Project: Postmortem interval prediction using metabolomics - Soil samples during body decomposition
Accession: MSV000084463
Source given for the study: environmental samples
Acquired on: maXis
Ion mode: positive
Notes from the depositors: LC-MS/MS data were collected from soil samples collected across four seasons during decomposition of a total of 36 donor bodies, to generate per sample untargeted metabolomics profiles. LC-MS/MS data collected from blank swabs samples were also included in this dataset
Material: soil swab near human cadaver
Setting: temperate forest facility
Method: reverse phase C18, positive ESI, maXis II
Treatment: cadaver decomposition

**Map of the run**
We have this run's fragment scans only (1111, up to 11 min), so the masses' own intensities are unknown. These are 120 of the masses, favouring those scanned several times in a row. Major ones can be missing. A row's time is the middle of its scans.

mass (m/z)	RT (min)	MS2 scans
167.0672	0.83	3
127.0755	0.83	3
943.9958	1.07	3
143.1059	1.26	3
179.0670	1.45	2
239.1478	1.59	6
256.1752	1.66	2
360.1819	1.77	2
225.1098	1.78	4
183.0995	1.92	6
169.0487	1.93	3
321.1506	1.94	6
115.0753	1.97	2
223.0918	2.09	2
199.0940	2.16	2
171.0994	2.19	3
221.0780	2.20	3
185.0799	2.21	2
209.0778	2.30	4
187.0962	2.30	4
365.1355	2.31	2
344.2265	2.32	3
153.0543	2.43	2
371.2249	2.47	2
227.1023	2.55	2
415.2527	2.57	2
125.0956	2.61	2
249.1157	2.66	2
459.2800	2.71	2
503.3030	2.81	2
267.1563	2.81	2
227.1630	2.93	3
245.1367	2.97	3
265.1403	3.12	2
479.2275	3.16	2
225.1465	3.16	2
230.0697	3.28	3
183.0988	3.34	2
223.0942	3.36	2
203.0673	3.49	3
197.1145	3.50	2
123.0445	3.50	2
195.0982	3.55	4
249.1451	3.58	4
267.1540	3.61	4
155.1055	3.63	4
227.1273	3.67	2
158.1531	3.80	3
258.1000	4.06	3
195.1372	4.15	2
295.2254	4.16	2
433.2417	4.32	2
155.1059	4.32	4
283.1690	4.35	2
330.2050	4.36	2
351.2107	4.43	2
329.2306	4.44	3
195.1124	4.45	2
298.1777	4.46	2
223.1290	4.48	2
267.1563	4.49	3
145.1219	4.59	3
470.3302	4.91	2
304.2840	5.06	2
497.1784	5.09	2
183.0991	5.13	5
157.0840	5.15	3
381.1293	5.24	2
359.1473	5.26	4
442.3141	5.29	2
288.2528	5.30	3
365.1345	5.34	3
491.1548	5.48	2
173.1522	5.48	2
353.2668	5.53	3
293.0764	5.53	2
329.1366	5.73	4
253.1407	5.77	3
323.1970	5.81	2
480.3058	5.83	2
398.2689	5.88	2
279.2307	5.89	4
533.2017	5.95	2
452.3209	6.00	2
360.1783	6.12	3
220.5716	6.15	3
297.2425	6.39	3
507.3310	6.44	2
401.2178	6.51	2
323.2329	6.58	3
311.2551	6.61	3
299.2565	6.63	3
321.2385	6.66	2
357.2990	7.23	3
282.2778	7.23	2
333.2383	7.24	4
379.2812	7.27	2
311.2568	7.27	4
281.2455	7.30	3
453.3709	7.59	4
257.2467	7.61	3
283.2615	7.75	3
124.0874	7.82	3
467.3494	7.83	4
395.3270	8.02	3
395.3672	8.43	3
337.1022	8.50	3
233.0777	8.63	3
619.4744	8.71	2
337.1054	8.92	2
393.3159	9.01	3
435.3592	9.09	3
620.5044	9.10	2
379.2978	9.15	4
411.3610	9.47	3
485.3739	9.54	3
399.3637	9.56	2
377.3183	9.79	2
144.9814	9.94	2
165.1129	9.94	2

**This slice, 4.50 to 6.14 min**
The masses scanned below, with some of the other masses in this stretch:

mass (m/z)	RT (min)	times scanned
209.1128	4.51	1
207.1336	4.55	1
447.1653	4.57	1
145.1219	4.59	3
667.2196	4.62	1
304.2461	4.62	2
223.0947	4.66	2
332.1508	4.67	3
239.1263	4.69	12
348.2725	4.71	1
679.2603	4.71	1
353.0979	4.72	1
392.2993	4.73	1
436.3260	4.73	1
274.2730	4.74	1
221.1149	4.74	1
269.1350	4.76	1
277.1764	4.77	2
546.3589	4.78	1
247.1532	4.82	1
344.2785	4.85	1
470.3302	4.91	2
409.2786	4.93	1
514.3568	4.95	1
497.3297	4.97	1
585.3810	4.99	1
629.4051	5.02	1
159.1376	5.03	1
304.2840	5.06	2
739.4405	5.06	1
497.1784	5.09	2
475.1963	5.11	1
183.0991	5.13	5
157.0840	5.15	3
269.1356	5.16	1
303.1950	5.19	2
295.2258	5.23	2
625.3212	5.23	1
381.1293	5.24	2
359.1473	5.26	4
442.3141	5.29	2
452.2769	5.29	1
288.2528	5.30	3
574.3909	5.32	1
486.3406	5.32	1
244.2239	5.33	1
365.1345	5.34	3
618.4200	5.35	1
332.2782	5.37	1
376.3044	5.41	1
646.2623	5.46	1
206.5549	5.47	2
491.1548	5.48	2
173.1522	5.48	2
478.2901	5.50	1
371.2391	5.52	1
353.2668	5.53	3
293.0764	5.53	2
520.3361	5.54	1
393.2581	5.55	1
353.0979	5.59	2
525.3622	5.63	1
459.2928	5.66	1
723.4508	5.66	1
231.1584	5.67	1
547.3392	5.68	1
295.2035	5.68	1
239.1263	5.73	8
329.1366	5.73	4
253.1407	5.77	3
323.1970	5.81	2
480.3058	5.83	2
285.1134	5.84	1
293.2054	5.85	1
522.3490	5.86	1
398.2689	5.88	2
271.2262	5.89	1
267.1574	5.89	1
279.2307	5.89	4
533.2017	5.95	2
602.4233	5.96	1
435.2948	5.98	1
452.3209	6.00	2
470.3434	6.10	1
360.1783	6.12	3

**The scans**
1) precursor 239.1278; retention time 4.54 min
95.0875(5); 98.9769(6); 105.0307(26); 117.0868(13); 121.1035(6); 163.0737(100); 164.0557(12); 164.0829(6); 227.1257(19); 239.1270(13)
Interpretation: Likely formula C13H18O4 ([M+H]+, ion C13H19O4+). Class: Benzene and substituted derivatives. This scan alone may not settle the call.
Peaks: 163.0737 C10H11O2+ (loss of C3H8O2); 239.1270 C13H19O4+ precursor

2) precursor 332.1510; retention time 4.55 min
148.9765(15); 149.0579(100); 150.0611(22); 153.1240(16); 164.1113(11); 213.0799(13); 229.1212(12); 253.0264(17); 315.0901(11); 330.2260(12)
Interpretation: Tentative composition C18H22NO5+. This scan alone may not settle the call.

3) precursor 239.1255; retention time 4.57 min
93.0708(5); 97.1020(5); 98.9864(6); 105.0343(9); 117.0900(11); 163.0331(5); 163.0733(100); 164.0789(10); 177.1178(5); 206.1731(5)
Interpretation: Tentative composition C13H19O4+. This scan alone may not settle the call. Some main peaks are unassigned, so the spectrum may be mixed.

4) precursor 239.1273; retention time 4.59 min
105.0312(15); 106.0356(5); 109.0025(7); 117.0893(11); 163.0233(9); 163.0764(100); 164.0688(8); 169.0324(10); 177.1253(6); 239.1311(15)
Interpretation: Likely formula C13H18O4 ([M+H]+, ion C13H19O4+). Class: Benzene and substituted derivatives. This scan alone may not settle the call.
Peaks: 117.0893 C6H13O2+; 163.0764 C10H11O2+ (loss of C3H8O2); 177.1253 C12H17O+ (loss of CH2O3)

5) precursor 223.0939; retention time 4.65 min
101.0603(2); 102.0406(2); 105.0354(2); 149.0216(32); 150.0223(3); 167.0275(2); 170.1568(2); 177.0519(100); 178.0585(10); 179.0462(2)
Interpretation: The ion is C12H15O4+. This scan alone may not settle the call. Some main peaks are unassigned, so the spectrum may be mixed.

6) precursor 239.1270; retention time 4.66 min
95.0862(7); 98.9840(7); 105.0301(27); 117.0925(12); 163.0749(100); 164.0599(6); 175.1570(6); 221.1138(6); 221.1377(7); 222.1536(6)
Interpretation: Likely formula C13H18O4 ([M+H]+, ion C13H19O4+). Class: Benzene and substituted derivatives. This scan alone may not settle the call.
Peaks: 95.0862 C7H11+; 117.0925 C6H13O2+; 163.0749 C10H11O2+ (loss of C3H8O2)
Structure candidates for C13H18O4 [M+H]+, most likely first: 1-(2-hydroxypropoxy)propan-2-yl benzoate, CC(O)COCC(C)OC(=O)c1ccccc1 0.17; 1-(1-hydroxypropan-2-yloxy)propan-2-yl benzoate, CC(CO)OCC(C)OC(=O)c1ccccc1 0.08; 2-(2-hydroxypropoxy)propyl benzoate, CC(O)COC(C)COC(=O)c1ccccc1 0.08; 3-(3-hydroxypropoxy)propyl benzoate, O=C(OCCCOCCCO)c1ccccc1 0.05; 2-(1-hydroxypropan-2-yloxy)propyl benzoate, CC(CO)OC(C)COC(=O)c1ccccc1 0.04; none of these 0.58

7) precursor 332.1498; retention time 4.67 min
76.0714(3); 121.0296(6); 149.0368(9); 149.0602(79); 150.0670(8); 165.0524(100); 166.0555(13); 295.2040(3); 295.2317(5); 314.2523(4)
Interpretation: Tentative composition C18H22NO5+. This scan alone may not settle the call. Some main peaks are unassigned, so the spectrum may be mixed.

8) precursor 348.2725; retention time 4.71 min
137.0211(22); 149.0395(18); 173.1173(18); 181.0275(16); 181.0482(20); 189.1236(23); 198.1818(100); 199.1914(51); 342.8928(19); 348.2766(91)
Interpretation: The ion is C18H38NO5+. This scan alone may not settle the call.

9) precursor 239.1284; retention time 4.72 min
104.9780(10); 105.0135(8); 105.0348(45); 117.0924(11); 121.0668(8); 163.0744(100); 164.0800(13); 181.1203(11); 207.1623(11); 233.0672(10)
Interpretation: Likely formula C13H18O4 ([M+H]+, ion C13H19O4+). Class: Benzene and substituted derivatives.
Peaks: 105.0348 C7H5O+; 117.0924 C6H13O2+; 163.0744 C10H11O2+ (loss of C3H8O2); 181.1203 C11H17O2+ (loss of C2H2O2)

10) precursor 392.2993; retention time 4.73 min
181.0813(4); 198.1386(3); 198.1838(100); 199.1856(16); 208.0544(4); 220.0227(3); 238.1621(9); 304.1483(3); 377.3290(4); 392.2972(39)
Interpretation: Likely formula C20H41NO6 ([M+H]+, ion C20H42NO6+).
Peaks: 198.1838 C12H24NO+; 238.1621 C10H24NO5+; 392.2972 C20H42NO6+ precursor
Structure candidates for C20H41NO6 [M+H]+, most likely first: CCCCCCCCCC(=O)NCCOCCOCCOCCOCCO (in silico) 0.23; none of these 0.77

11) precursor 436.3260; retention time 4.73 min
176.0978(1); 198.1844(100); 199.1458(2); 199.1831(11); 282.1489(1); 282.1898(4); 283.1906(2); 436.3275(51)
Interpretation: Likely formula C22H45NO7 ([M+H]+, ion C22H46NO7+).
Peaks: 198.1844 C12H24NO+; 282.1898 C12H28NO6+; 436.3275 C22H46NO7+ precursor
Structure candidates for C22H45NO7 [M+H]+, most likely first: CCCCCCCCCC(=O)NCCOCCOCCOCCOCCOCCO (in silico) 0.23; none of these 0.77

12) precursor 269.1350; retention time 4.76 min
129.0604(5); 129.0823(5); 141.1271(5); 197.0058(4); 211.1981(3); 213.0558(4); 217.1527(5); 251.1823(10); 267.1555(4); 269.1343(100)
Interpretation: The ion is C12H22NaO5+. This ion alone may not settle the call.

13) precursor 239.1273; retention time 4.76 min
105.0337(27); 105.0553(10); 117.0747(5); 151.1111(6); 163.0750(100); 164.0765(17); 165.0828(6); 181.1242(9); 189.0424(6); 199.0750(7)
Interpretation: Likely formula C13H18O4 ([M+H]+, ion C13H19O4+). Class: Benzene and substituted derivatives.
Peaks: 105.0337 C7H5O+; 105.0553 C4H9O3+; 151.1111 C10H15O+ (loss of C3H4O3); 163.0750 C10H11O2+ (loss of C3H8O2); 181.1242 C11H17O2+ (loss of C2H2O2)

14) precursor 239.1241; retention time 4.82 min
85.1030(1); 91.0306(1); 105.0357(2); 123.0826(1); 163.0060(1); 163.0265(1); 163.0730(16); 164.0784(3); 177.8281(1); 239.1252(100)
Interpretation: The ion is C13H19O4+. This scan alone may not settle the call.

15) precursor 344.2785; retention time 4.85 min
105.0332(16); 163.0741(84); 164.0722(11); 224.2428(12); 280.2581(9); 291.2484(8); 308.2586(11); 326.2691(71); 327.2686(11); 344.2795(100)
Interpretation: Tentative composition C19H38NO4+.
Peaks: 105.0332 C7H5O+; 163.0741 C10H11O2+; 308.2586 C19H34NO2+ (loss of 2 H2O); 326.2691 C19H36NO3+ (loss of H2O); 344.2795 C19H38NO4+ precursor

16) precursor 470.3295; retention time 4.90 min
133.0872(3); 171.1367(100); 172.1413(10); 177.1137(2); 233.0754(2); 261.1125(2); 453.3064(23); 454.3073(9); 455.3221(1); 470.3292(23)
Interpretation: Likely formula C22H44O9 ([M+NH4]+, ion C22H48NO9+). Class: Fatty Acyls.
Peaks: 171.1367 C10H19O2+; 453.3064 C22H45O9+ (loss of NH3); 470.3292 C22H48NO9+ precursor
Structure candidates for C22H44O9 [M+NH4]+, most likely first: CCCCCCCC(=O)OCCOCCOCCOCCOCCOCCOCCO 0.49; CCCCC(CC)C(=O)OCCOCCOCCOCCOCCOCCOCCO 0.25; none of these 0.26

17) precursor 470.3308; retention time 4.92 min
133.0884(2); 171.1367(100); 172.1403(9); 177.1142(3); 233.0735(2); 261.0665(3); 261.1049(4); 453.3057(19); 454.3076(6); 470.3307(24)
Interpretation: Likely formula C22H44O9 ([M+NH4]+, ion C22H48NO9+). Class: Fatty Acyls.
Peaks: 171.1367 C10H19O2+; 453.3057 C22H45O9+ (loss of NH3); 470.3307 C22H48NO9+ precursor
Structure candidates for C22H44O9 [M+NH4]+, most likely first: CCCCCCCC(=O)OCCOCCOCCOCCOCCOCCOCCO 0.49; CCCCC(CC)C(=O)OCCOCCOCCOCCOCCOCCOCCO 0.25; none of these 0.26

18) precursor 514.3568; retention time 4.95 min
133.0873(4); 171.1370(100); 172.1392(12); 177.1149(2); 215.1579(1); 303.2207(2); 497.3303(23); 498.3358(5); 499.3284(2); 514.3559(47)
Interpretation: Tentatively CCCCCCCC(=O)OCCOCCOCCOCCOCCOCCOCCOCCO or a related isomer (C24H48O10, [M+NH4]+). Class: Fatty Acyls.
Peaks: 171.1370 C10H19O2+; 497.3303 C24H49O10+ (loss of NH3); 514.3559 C24H52NO10+ precursor
Structure candidates for C24H48O10 [M+NH4]+, most likely first: CCCCCCCC(=O)OCCOCCOCCOCCOCCOCCOCCOCCO 0.42; CCCCC(CC)C(=O)OCCOCCOCCOCCOCCOCCOCCOCCO 0.23; none of these 0.35

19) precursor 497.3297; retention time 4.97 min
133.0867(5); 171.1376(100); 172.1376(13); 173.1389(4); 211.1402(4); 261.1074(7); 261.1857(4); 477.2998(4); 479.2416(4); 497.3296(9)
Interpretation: Elutes with scan 18, and together they fit one molecule, C24H48O10, as [M+NH4]+ there and [M+H]+ here. The ion is then C24H49O10+.
Peaks: 133.0867 C6H13O3+; 171.1376 C10H19O2+; 497.3296 C24H49O10+ precursor

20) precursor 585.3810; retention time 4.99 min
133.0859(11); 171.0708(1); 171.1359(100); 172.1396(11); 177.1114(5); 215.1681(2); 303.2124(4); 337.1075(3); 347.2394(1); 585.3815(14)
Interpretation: [M+H]+ of C28H56O12; best candidate, uncertain: CCCCCCCC(=O)OCCOCCOCCOCCOCCOCCOCCOCCOCCOCCO.
Peaks: 133.0859 C6H13O3+; 171.1359 C10H19O2+; 177.1114 C8H17O4+; 585.3815 C28H57O12+ precursor
Structure candidates for C28H56O12 [M+H]+, most likely first: CCCCCCCC(=O)OCCOCCOCCOCCOCCOCCOCCOCCOCCOCCO 0.55; CCCCC(CC)C(=O)OCCOCCOCCOCCOCCOCCOCCOCCOCCOCCO 0.11; none of these 0.34

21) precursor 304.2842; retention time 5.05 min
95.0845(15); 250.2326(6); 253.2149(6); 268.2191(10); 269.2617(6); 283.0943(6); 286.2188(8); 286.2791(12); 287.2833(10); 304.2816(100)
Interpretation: Tentative composition C17H38NO3+.

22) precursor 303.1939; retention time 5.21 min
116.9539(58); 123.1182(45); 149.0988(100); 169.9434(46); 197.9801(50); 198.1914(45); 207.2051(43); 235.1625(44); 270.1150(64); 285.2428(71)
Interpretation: By mass alone: 123.1182 C9H15+. Formula: undetermined. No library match.

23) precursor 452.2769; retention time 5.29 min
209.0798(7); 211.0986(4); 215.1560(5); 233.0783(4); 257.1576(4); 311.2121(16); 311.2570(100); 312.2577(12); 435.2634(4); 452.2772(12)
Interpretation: LPE 16:1, C21H42NO7P, [M+H]+; lysophosphatidylethanolamine by its class-specific fragments.
Peaks: 209.0798 C11H13O4+; 311.2570 C19H35O3+; 452.2772 C21H43NO7P+ precursor

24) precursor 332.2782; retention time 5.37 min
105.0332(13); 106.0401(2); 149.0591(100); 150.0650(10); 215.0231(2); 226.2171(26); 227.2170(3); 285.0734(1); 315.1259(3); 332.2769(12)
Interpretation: Tentative composition C18H38NO4+.

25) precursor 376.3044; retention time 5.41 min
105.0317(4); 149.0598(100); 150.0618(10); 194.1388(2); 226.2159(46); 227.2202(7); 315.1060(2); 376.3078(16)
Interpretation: Candidate ion formulas, none certain: C20H42NO5+, score 0.62. Assuming C20H42NO5+: fragment formulas: 226.2159 C14H28NO+, 149.0598 C9H9O2+, 105.0317 C7H5O+. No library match.

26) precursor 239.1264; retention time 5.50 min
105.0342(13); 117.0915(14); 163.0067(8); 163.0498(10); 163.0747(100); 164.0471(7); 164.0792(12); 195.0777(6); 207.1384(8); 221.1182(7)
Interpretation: Likely formula C13H18O4 ([M+H]+, ion C13H19O4+). Class: Benzene and substituted derivatives.
Peaks: 105.0342 C7H5O+; 117.0915 C6H13O2+; 163.0747 C10H11O2+ (loss of C3H8O2); 221.1182 C13H17O3+ (loss of H2O)

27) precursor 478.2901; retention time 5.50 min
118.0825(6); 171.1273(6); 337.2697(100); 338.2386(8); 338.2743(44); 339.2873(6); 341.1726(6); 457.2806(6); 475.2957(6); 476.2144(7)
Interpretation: LPE 18:2, C23H44NO7P, [M+H]+; lysophosphatidylethanolamine by its class-specific fragments. The chain is known only by its carbons and double bonds.
Peaks: 337.2697 C21H37O3+; 339.2873 C21H39O3+; 341.1726 C14H30O7P+

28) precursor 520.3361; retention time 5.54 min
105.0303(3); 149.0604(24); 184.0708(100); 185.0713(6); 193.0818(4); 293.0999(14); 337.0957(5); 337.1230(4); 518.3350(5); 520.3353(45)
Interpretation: Tentative composition C26H51NO7P+.
Peaks: 149.0604 C9H9O2+; 520.3353 C26H51NO7P+ precursor

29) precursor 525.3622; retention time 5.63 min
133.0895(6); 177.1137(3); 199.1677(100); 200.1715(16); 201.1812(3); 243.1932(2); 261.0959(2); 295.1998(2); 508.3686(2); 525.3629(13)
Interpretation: The ion is C26H53O10+. Class: Fatty Acyls.
Peaks: 199.1677 C12H23O2+; 525.3629 C26H53O10+ precursor

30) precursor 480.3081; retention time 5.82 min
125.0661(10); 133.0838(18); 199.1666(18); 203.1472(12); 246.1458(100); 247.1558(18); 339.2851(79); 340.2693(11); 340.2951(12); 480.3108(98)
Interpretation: [M+H]+ of LPE 18:1, C23H46NO7P (rule-based lipid annotation). Double-bond position and branching are not determined.

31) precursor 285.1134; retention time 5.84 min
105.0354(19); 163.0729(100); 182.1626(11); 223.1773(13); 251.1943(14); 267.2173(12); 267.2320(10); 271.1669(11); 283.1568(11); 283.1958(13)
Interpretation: Tentative composition C17H17O4+. Some main peaks are unassigned, so the spectrum may be mixed.

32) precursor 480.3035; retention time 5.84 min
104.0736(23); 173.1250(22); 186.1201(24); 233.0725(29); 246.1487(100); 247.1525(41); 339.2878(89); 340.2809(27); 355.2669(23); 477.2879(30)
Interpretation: Tentative composition C23H47NO7P+. This scan alone may not settle the call.
Peaks: 246.1487 C15H20NO2+; 339.2878 C21H39O3+; 340.2809 C20H38NO3+

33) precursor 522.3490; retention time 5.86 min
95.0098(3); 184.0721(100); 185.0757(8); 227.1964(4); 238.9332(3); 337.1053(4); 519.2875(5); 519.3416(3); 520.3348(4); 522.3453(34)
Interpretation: Tentative composition C26H53NO7P+.
Peaks: 184.0721 C5H15NO4P+

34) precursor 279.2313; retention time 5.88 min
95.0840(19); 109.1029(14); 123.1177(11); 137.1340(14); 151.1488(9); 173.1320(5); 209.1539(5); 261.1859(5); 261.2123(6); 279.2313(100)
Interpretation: The ion is C18H31O2+.
Peaks: 95.0840 C7H11+; 109.1029 C8H13+; 123.1177 C9H15+; 137.1340 C10H17+; 151.1488 C11H19+; 209.1539 C13H21O2+ (loss of C5H10); 279.2313 C18H31O2+ precursor

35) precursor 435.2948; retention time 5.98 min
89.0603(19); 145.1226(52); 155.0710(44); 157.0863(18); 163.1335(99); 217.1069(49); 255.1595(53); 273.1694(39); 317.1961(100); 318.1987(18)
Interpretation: C22H42O8, seen as [M+H]+. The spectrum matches Bis[2-(2-butoxyethoxy)ethyl] hexandioate, CCCCOCCOCCOC(=O)CCCCC(=O)OCCOCCOCCCC (MSI level 2). A positional isomer or stereoisomer could give the same spectrum.
Peaks: 89.0603 C4H9O2+; 145.1226 C8H17O2+ (piece *CCOCCOCCCC); 155.0710 C8H11O3+; 157.0863 C8H13O3+; 163.1335 C8H19O3+ (piece *OCCOCCOCCCC); 217.1069 C10H17O5+; 273.1694 C14H25O5+ (piece *C(=O)CCCCC(=O)OCCOCCOCCCC); 317.1961 C16H29O6+ (piece *CCOC(=O)CCCCC(=O)OCCOCCOCCCC)

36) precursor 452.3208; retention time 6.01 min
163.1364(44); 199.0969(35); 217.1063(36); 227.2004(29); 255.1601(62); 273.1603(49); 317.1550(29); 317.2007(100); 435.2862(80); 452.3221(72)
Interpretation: Comes out with scan 35, and together they fit one molecule, C22H42O8, as [M+H]+ there and [M+NH4]+ here. So this ion is probably C22H46NO8+.

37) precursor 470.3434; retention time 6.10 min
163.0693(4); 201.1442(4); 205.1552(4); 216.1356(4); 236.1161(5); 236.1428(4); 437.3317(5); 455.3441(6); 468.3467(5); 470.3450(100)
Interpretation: Formula: undetermined. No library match.

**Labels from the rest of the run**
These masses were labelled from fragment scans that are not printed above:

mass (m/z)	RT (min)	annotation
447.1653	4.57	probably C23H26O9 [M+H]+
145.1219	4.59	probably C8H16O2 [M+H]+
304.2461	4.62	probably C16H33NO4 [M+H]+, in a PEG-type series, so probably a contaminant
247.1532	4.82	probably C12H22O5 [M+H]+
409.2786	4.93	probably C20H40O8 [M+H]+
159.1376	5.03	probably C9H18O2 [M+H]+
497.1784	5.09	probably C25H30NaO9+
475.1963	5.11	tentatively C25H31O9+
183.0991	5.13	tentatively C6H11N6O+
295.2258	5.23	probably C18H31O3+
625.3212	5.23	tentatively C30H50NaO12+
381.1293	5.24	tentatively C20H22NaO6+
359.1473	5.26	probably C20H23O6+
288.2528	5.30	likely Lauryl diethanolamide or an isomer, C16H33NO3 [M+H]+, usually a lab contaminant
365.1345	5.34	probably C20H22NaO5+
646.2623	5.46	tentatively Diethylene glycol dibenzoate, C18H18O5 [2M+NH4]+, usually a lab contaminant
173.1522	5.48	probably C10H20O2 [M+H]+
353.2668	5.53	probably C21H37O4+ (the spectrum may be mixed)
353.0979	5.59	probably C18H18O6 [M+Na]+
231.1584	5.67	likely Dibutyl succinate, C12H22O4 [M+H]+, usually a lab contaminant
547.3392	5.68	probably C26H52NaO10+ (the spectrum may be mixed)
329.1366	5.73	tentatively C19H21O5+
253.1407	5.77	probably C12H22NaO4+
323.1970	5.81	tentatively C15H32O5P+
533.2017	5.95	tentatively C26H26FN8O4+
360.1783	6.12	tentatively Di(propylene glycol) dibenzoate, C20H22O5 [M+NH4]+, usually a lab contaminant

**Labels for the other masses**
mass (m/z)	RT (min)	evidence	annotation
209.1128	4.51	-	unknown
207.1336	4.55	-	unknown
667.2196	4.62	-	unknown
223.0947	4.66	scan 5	probably C12H15O4+ (the spectrum may be mixed)
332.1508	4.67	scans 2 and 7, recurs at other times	tentatively C18H22NO5+ (perhaps background, or a peak's tail)
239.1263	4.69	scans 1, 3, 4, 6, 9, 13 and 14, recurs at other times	probably C13H18O4 [M+H]+ (perhaps background, or a peak's tail)
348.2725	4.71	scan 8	probably C18H38NO5+, in a PEG-type series, so probably a contaminant
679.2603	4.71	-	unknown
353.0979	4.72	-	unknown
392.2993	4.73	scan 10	probably C20H41NO6 [M+H]+, in a PEG-type series, so probably a contaminant
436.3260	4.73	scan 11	probably C22H45NO7 [M+H]+, in a PEG-type series, so probably a contaminant
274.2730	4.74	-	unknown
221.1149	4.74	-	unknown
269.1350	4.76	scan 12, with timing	probably [M+Na]+ of the molecule that gives 247.1532 (C12H22O5)
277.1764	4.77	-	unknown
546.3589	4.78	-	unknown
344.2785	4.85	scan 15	tentatively C19H38NO4+
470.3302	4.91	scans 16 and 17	probably C22H44O9 [M+NH4]+
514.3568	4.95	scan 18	tentatively CCCCCCCC(=O)OCCOCCOCCOCCOCCOCCOCCOCCO or an isomer, C24H48O10 [M+NH4]+, usually a lab contaminant
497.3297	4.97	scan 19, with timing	probably [M+H]+ of the molecule that gives 514.3568 (tentatively CCCCCCCC(=O)OCCOCCOCCOCCOCCOCCOCCOCCO or an isomer), usually a lab contaminant
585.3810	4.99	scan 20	tentatively CCCCCCCC(=O)OCCOCCOCCOCCOCCOCCOCCOCCOCCOCCO, C28H56O12 [M+H]+, usually a lab contaminant
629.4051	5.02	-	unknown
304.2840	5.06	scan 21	tentatively C17H38NO3+
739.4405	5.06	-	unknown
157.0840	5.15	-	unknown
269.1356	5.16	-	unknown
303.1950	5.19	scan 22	unknown
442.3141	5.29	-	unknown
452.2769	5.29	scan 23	LPE 16:1, C21H42NO7P [M+H]+
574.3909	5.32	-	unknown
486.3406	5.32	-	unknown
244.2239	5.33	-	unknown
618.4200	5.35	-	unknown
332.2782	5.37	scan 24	tentatively C18H38NO4+
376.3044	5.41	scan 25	unknown
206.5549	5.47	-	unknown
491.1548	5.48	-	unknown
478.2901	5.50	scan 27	LPE 18:2, C23H44NO7P [M+H]+
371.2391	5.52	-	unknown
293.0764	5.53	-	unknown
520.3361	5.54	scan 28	tentatively C26H51NO7P+
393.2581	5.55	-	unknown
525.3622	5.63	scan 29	C26H53O10+
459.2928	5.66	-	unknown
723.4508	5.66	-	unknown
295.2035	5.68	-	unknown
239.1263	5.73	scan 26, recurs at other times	probably C13H18O4 [M+H]+ (perhaps background, or a peak's tail)
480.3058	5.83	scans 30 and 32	LPE 18:1, C23H46NO7P [M+H]+
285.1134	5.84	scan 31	tentatively C17H17O4+ (the spectrum may be mixed)
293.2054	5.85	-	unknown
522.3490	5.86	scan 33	tentatively C26H53NO7P+
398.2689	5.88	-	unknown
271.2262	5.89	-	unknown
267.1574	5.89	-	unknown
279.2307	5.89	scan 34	C18H31O2+
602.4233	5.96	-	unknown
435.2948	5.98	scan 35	putatively Bis[2-(2-butoxyethoxy)ethyl] hexandioate, C22H42O8 [M+H]+, usually a lab contaminant
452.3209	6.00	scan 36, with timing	probably [M+NH4]+ of the molecule that gives 435.2948 (putatively Bis[2-(2-butoxyethoxy)ethyl] hexandioate), usually a lab contaminant
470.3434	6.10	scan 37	unknown

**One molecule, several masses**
- At 4.82 min, 2 masses probably come from one molecule, C12H22O5: 247.1532 [M+H]+ and 269.1350 [M+Na]+.
- At 4.95 min, 2 masses probably come from one molecule, tentatively CCCCCCCC(=O)OCCOCCOCCOCCOCCOCCOCCOCCO or an isomer (C24H48O10), usually a lab contaminant: 514.3568 [M+NH4]+ and 497.3297 [M+H]+.
- At 5.98 min, 2 masses probably come from one molecule, putatively Bis[2-(2-butoxyethoxy)ethyl] hexandioate (C22H42O8), usually a lab contaminant: 435.2948 [M+H]+ and 452.3209 [M+NH4]+.